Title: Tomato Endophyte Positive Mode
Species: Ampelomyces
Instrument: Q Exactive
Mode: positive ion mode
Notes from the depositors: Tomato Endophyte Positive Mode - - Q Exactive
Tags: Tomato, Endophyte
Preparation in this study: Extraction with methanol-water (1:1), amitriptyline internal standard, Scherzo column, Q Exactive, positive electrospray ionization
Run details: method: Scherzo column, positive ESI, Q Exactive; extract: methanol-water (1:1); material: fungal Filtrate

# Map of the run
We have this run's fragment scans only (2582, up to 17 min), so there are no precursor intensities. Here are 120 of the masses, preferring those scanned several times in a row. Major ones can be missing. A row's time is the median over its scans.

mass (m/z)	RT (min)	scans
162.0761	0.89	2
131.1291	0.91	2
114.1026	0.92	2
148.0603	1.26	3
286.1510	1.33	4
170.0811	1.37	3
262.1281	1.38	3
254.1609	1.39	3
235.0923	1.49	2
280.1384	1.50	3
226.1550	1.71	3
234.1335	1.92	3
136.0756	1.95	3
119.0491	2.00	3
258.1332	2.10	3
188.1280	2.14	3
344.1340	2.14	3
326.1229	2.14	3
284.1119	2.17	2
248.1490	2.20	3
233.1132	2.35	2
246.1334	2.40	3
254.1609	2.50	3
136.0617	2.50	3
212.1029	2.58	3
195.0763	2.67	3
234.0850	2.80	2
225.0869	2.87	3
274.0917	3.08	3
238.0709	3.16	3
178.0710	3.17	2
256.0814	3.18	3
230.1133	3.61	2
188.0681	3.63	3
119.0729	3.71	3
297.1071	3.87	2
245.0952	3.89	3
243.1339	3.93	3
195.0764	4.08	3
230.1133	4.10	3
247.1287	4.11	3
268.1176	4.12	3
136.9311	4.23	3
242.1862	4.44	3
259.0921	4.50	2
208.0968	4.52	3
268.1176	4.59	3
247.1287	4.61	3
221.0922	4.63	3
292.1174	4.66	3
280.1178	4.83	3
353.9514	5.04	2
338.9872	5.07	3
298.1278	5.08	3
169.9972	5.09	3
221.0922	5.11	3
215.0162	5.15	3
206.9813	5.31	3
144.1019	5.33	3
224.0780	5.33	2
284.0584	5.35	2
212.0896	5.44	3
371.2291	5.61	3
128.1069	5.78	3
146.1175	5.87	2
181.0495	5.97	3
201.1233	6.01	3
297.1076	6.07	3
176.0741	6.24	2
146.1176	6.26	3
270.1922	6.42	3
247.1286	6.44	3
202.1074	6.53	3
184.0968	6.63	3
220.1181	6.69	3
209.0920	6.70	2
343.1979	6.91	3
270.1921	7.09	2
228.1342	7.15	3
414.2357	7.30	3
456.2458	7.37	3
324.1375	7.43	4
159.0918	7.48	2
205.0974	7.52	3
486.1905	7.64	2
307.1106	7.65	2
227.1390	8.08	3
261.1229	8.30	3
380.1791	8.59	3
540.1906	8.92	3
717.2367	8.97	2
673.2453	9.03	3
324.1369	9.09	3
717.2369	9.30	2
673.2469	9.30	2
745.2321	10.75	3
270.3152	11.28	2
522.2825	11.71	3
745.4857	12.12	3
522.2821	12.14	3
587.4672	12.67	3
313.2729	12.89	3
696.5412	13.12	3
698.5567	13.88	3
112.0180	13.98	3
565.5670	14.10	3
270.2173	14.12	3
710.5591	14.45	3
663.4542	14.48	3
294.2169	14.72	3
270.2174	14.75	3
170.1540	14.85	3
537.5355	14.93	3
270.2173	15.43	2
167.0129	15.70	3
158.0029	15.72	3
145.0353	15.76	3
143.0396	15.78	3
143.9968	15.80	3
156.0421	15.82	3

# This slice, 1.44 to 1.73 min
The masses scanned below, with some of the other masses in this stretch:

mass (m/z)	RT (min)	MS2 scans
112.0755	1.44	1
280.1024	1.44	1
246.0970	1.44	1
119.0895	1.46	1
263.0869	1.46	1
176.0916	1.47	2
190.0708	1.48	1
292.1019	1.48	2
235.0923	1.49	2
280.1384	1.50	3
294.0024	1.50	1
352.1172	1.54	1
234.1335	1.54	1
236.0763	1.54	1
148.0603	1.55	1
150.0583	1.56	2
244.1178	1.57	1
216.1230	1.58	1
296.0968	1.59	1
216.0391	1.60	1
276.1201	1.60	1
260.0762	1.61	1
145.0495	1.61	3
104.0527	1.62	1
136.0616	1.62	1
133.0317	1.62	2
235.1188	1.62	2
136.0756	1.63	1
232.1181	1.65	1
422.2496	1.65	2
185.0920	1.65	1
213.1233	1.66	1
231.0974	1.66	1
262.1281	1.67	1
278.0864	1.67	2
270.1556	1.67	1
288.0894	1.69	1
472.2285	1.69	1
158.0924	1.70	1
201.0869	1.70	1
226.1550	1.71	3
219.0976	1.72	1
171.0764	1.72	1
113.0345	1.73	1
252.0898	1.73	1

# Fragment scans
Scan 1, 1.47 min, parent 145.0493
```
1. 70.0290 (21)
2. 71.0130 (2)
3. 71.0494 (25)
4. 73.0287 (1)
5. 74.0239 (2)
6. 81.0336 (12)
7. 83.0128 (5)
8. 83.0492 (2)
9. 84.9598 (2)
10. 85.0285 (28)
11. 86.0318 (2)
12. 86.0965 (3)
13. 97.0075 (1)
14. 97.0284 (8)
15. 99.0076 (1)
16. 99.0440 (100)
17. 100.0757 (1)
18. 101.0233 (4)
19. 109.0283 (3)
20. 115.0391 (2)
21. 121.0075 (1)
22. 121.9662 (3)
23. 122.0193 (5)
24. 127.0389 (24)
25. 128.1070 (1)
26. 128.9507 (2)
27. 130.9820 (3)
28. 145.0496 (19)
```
Peaks explained: 99.0440 C5H7O2+, 85.0285 C4H5O2+. Ion formula C6H9O4+; adduct and structure open.

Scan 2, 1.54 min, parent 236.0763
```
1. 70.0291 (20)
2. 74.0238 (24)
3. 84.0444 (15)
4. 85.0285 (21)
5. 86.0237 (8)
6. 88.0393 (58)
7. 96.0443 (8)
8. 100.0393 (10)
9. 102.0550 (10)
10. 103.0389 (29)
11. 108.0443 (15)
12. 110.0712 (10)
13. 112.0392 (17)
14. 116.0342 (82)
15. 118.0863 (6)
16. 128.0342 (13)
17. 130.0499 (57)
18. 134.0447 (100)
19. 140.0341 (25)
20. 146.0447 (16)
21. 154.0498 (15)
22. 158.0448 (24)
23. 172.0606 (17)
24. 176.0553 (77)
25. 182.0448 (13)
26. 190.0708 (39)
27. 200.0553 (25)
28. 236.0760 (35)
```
Peaks explained: 134.0447 C4H8NO4+, 116.0342 C4H6NO3+. Ion C8H14NO7+, likely [M+H]+ of C8H13NO7; structure open. Class: Carboxylic acids and derivatives.
Chance of each structure for C8H13NO7 [M+H]+: O=C(O)CC(O)CNC(CC(=O)O)C(=O)O (in silico) 0.07; 2-[(1-carboxy-3-hydroxypropan-2-yl)amino]butanedioic acid, O=C(O)CC(CO)NC(CC(=O)O)C(=O)O 0.06; none of these 0.87

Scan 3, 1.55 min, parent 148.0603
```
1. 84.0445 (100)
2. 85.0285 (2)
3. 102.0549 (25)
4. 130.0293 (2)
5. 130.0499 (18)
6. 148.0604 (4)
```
Ion formula C5H10NO4+; adduct and structure open. Class: Carboxylic acids and derivatives.

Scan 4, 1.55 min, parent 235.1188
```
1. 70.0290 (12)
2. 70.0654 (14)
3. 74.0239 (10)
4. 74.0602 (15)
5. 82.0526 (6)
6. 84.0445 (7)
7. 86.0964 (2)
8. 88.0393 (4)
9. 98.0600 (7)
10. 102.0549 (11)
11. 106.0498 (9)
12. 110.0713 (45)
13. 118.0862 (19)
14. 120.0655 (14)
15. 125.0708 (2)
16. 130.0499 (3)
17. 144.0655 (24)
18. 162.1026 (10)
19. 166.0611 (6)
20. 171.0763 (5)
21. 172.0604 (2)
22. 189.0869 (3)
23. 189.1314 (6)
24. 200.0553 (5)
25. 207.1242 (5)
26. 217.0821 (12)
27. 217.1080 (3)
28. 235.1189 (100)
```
Fragments: 118.0862 C5H12NO2+, 110.0713 C5H8N3+, 74.0602 C3H8NO+, 70.0654 C4H8N+. Best structure, with high confidence: Cyclo(his-pro), O=C1C(Cc2cnc[nH]2)N=C(O)C2CCCN12 (C11H14N4O2, [M+H]+). Class: Carboxylic acids and derivatives.
Chance of each structure for C11H14N4O2 [M+H]+: Cyclo(his-pro), O=C1C(Cc2cnc[nH]2)N=C(O)C2CCCN12 1.00; none of these 0.00

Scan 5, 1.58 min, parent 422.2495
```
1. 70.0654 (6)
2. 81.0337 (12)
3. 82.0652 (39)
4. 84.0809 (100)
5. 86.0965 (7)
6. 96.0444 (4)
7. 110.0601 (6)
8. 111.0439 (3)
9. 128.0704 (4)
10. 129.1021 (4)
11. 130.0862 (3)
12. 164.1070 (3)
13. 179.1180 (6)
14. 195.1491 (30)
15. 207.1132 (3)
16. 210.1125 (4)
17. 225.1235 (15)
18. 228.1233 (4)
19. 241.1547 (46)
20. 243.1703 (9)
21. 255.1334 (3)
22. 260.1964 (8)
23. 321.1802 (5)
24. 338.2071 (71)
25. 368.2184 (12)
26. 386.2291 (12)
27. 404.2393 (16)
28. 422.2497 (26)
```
Ion C18H36N3O8+, likely [M+H]+ of C18H35N3O8; structure open. Class: Carboxylic acids and derivatives.

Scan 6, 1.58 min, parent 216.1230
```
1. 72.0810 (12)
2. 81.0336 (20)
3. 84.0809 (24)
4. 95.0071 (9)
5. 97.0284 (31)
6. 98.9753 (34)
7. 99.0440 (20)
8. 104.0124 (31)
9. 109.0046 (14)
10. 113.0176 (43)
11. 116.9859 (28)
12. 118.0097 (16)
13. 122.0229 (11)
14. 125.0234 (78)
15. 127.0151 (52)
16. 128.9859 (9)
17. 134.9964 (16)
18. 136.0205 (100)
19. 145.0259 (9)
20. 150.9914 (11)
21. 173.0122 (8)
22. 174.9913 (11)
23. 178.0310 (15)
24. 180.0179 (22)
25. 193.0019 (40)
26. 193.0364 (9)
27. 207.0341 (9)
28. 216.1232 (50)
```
Losses from the precursor: C5H8O4 to 84.0809. Tentative composition C10H18NO4+. Much of the strong signal is not assigned to this ion.

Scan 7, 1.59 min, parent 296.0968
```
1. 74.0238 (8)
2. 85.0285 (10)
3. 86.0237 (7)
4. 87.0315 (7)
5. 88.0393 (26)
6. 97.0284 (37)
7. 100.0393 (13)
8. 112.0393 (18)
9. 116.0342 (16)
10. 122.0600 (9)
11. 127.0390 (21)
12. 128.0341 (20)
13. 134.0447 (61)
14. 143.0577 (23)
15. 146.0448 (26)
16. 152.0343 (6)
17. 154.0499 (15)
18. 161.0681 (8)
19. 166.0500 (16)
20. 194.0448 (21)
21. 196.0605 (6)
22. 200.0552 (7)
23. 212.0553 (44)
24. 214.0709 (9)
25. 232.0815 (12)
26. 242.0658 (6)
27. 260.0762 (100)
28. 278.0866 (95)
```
Ion C10H18NO9+, likely [M+H]+ of C10H17NO9; structure open.
Chance of each structure for C10H17NO9 [M+H]+: O=C(O)CC(NCC(=O)C(O)C(O)C(O)CO)C(=O)O 0.27; O=C(O)CC(NCC1(O)OC(CO)C(O)C1O)C(=O)O 0.06; none of these 0.67

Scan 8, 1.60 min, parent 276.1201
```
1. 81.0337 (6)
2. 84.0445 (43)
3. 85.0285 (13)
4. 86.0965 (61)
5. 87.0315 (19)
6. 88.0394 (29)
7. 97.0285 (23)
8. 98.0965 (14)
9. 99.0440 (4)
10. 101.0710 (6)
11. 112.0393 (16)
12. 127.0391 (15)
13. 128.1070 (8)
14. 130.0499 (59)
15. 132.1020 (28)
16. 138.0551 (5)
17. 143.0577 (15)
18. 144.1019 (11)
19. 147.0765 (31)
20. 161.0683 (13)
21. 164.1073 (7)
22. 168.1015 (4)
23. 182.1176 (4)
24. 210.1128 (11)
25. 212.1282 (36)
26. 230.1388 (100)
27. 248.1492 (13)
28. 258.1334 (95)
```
Losses from the precursor: C5H7NO3 to 147.0765. Tentative composition C10H18N3O6+. Class: Carboxylic acids and derivatives. This scan alone may not settle the call.

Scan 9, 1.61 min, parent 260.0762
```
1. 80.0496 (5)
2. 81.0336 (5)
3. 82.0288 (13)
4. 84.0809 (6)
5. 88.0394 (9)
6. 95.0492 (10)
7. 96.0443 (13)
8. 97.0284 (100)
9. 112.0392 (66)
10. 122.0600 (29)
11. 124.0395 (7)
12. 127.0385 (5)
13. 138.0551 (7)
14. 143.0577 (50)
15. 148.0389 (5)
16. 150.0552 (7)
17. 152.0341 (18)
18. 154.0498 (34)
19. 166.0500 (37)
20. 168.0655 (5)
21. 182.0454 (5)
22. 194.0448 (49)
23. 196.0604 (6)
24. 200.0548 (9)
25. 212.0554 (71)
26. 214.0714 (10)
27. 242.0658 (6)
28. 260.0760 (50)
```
Elutes with scan 7, and the two masses fit one molecule, C10H17NO9, as [M+H]+ there and [M+H-2H2O]+ here. That would make the ion C10H14NO7+.

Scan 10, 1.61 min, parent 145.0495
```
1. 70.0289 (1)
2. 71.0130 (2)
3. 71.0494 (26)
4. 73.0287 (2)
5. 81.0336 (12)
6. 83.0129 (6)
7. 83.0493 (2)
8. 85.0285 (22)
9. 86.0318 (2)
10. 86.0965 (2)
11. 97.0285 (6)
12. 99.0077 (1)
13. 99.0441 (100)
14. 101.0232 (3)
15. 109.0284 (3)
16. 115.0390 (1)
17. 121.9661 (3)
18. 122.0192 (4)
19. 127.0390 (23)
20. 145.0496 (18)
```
Ion formula C6H9O4+; adduct and structure open.

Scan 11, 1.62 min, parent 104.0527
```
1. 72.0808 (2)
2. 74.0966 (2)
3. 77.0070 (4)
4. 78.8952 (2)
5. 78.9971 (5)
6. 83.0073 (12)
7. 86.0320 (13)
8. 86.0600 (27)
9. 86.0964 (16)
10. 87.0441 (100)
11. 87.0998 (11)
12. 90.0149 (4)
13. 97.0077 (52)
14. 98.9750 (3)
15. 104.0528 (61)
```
Ion formula C4H10NS+; adduct and structure open. May be an in-source fragment. Much of the strong signal is not assigned to this ion.

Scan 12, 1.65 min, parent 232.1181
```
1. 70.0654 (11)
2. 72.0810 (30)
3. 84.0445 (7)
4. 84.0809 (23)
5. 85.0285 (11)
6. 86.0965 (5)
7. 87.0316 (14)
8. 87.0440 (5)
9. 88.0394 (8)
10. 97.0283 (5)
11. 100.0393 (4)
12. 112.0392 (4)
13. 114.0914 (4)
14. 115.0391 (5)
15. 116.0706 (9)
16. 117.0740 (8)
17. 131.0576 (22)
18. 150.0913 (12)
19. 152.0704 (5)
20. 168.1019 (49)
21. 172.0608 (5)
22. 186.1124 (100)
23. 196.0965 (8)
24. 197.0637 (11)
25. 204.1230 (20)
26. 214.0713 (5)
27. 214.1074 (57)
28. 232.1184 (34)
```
Fragment formulas: 214.1074 C10H16NO4+, 186.1124 C9H16NO3+, 168.1019 C9H14NO2+. Ion formula C10H18NO5+; adduct and structure open. Class: Carboxylic acids and derivatives.
Chance of each structure: CC(C)C(NCC(=O)C(O)C(O)CO)C(=O)O as [M+H-H2O]+ 0.08; CC(C)C(C(=O)O)N1CC(O)CC1C(=O)O as [M+H]+ 0.05; none of these 0.87

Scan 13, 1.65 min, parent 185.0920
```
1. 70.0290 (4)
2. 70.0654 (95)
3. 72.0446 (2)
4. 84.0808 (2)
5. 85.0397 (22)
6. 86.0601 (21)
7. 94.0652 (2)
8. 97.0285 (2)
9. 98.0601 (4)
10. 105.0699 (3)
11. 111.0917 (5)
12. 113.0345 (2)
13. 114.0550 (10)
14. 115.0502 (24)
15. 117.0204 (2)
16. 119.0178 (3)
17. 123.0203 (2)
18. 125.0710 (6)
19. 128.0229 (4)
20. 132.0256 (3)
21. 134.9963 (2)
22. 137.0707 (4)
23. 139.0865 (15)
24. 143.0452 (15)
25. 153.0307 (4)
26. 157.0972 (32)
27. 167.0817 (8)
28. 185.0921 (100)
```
Fragments: 157.0972 C7H13N2O2+, 115.0502 C4H7N2O2+, 85.0397 C3H5N2O+, 70.0654 C4H8N+. Ion formula C8H13N2O3+; adduct and structure open.

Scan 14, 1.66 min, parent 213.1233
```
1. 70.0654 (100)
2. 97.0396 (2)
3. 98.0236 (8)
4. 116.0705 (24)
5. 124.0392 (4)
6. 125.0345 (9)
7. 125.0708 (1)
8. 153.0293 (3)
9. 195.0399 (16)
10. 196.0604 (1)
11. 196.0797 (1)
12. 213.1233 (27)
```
[M+H]+ of C10H16N2O3; probably Pro-Pro, O=C(O)C1CCCN1C(=O)C1CCCN1 or a near isomer.

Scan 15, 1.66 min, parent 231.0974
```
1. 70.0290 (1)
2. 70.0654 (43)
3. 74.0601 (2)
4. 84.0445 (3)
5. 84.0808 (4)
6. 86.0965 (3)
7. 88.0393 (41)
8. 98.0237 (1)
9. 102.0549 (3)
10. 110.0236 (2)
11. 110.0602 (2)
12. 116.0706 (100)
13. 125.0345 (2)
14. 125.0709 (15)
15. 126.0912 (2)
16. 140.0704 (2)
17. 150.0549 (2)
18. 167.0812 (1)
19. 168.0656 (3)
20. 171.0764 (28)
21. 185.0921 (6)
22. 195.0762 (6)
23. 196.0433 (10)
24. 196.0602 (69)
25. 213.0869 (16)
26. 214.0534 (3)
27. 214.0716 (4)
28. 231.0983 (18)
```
Ion formula C9H15N2O5+; adduct and structure open. Class: Carboxylic acids and derivatives.

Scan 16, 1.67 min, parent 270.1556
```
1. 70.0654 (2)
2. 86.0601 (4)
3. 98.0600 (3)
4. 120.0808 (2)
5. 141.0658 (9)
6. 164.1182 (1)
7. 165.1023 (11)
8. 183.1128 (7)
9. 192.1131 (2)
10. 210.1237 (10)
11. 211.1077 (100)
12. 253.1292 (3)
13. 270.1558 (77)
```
Fragment formulas: 211.1077 C10H15N2O3+, 210.1237 C10H16N3O2+, 165.1023 C9H13N2O+. Ion C11H20N5O3+, likely [M+H]+ of C11H19N5O3; structure open. Class: Carboxylic acids and derivatives.
Chance of each structure for C11H19N5O3 [M+H]+: N=C(N)NCCCC1NC(=O)C2CC(O)CN2C1=O (in silico) 0.20; none of these 0.80

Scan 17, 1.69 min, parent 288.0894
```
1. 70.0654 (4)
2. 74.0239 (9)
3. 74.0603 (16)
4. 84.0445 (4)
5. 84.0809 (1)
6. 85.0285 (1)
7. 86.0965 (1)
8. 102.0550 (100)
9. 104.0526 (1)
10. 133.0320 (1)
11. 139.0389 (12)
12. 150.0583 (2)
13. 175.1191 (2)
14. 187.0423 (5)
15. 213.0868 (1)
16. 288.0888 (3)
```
Candidate ion formulas, none certain: C12H18NO5S+, score 0.82. The first would be C12H17NO5S as [M+H]+. Assuming C12H18NO5S+: assigned ions: 139.0389 C7H7O3+, 102.0550 C4H8NO2+, 74.0603 C3H8NO+, 74.0239 C2H4NO2+.

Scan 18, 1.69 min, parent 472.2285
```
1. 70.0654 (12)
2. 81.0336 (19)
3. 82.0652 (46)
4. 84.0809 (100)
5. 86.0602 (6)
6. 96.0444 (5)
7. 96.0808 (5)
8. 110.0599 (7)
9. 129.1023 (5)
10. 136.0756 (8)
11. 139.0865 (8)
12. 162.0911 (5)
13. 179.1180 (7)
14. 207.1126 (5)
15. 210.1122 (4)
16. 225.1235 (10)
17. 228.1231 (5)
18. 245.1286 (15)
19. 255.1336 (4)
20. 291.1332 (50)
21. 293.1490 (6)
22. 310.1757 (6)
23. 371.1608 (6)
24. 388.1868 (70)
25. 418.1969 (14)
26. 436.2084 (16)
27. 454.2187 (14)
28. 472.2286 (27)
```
Fragment formulas: 388.1868 C20H26N3O5+, 291.1332 C15H19N2O4+, 84.0809 C5H10N+. Ion C21H34N3O9+, likely [M+H]+ of C21H33N3O9; structure open.
Chance of each structure for C21H33N3O9 [M+H]+: NCCCCC(NCC(=O)C(O)C(O)C(O)CO)C(=O)NC(Cc1ccc(O)cc1)C(=O)O (in silico) 0.06; NC(CCCCNCC(=O)C(O)C(O)C(O)CO)C(=O)NC(Cc1ccc(O)cc1)C(=O)O (in silico) 0.05; none of these 0.89

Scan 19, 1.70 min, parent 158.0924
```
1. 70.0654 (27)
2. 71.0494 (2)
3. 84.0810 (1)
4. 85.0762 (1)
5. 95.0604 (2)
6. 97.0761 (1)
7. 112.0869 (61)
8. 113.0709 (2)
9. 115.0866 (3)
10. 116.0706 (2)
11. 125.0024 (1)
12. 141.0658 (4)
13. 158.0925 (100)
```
Ion C6H12N3O2+, likely [M+H]+ of C6H11N3O2; structure open.
Chance of each structure for C6H11N3O2 [M+H]+: 2-amino-5-(cyanoamino)pentanoic acid, N#CNCCCC(N)C(=O)O 0.30; NC1=NCCCC(C(=O)O)N1 0.23; 2-amino-2-(propyliminomethylimino)acetic acid, CCCN=CN=C(N)C(=O)O 0.04; none of these 0.43

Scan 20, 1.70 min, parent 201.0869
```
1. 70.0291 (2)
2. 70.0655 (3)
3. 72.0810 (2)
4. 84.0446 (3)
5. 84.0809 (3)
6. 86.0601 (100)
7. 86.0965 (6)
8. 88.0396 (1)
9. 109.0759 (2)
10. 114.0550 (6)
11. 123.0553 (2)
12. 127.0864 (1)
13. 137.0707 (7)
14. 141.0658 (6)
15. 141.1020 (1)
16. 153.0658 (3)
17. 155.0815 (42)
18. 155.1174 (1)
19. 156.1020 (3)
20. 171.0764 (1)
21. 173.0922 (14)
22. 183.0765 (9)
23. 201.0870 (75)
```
Ion C8H13N2O4+, likely [M+H]+ of C8H12N2O4; structure open.
Chance of each structure: O=C1C(CO)N=C(O)C2CC(O)CN12 as [M+H]+ 0.27; 1-acetyl-3-(hydroxymethyl)-6-methylpiperazine-2,5-dione, CC(=O)N1C(=O)C(CO)NC(=O)C1C as [M+H]+ 0.04; Serinyl-Hydroxyproline, NC(CO)C(=O)N1CC(O)CC1C(=O)O as [M+H-H2O]+ 0.04; Hydroxyprolyl-Serine, O=C(O)C(CO)NC(=O)C1CC(O)CN1 as [M+H-H2O]+ 0.03; none of these 0.62

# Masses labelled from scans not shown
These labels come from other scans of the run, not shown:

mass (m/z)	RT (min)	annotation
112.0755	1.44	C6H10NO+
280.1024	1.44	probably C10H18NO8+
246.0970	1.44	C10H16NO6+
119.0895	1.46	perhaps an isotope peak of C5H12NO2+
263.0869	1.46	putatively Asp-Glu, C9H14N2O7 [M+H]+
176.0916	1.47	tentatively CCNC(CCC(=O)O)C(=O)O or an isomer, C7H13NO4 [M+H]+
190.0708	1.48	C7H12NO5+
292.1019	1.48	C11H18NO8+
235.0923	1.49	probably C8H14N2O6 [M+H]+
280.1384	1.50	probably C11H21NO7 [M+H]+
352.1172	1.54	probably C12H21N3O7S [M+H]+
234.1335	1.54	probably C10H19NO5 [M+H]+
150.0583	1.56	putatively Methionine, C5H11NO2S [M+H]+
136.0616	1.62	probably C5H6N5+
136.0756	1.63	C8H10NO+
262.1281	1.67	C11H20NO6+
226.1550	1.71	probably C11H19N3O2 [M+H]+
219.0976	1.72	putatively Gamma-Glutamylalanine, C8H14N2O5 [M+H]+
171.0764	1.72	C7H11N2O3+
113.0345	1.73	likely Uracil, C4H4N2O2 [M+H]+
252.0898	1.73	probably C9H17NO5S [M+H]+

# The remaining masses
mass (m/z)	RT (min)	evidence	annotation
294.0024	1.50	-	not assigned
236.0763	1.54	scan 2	probably C8H13NO7 [M+H]+
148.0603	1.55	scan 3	C5H10NO4+
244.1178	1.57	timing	probably [M+H-2H2O]+ of the molecule that gives 280.1384 (C11H21NO7)
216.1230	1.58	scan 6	tentatively C10H18NO4+ (the spectrum may be mixed)
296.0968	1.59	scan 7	probably C10H17NO9 [M+H]+
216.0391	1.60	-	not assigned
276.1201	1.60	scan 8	tentatively C10H18N3O6+
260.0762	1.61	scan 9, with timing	probably [M+H-2H2O]+ of the molecule that gives 296.0968 (C10H17NO9)
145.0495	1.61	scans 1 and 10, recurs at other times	C6H9O4+ (perhaps background, or a peak's tail)
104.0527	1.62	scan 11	probably C4H10NS+ (the spectrum may be mixed)
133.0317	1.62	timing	probably [M+H-NH3]+ of the molecule that gives 150.0583 (putatively Methionine)
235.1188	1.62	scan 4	Cyclo(his-pro), C11H14N4O2 [M+H]+
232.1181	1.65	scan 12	C10H18NO5+
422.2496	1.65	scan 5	probably C18H35N3O8 [M+H]+
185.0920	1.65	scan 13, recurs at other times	C8H13N2O3+ (perhaps background, or a peak's tail)
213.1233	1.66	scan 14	likely Pro-Pro or an isomer, C10H16N2O3 [M+H]+
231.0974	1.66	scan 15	C9H15N2O5+
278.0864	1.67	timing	probably [M+H-H2O]+ of the molecule that gives 296.0968 (C10H17NO9)
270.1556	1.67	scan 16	probably C11H19N5O3 [M+H]+
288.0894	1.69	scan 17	not assigned
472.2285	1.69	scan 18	probably C21H33N3O9 [M+H]+
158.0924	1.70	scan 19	probably C6H11N3O2 [M+H]+
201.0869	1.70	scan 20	probably C8H12N2O4 [M+H]+

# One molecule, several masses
- At 1.50 min, 2 masses probably come from one molecule, C11H21NO7: 280.1384 [M+H]+ and 244.1178 [M+H-2H2O]+.
- At 1.56 min, 2 masses probably come from one molecule, putatively Methionine (C5H11NO2S): 150.0583 [M+H]+ and 133.0317 [M+H-NH3]+.
- At 1.59 min, 3 masses probably come from one molecule, C10H17NO9: 296.0968 [M+H]+, 278.0864 [M+H-H2O]+ and 260.0762 [M+H-2H2O]+.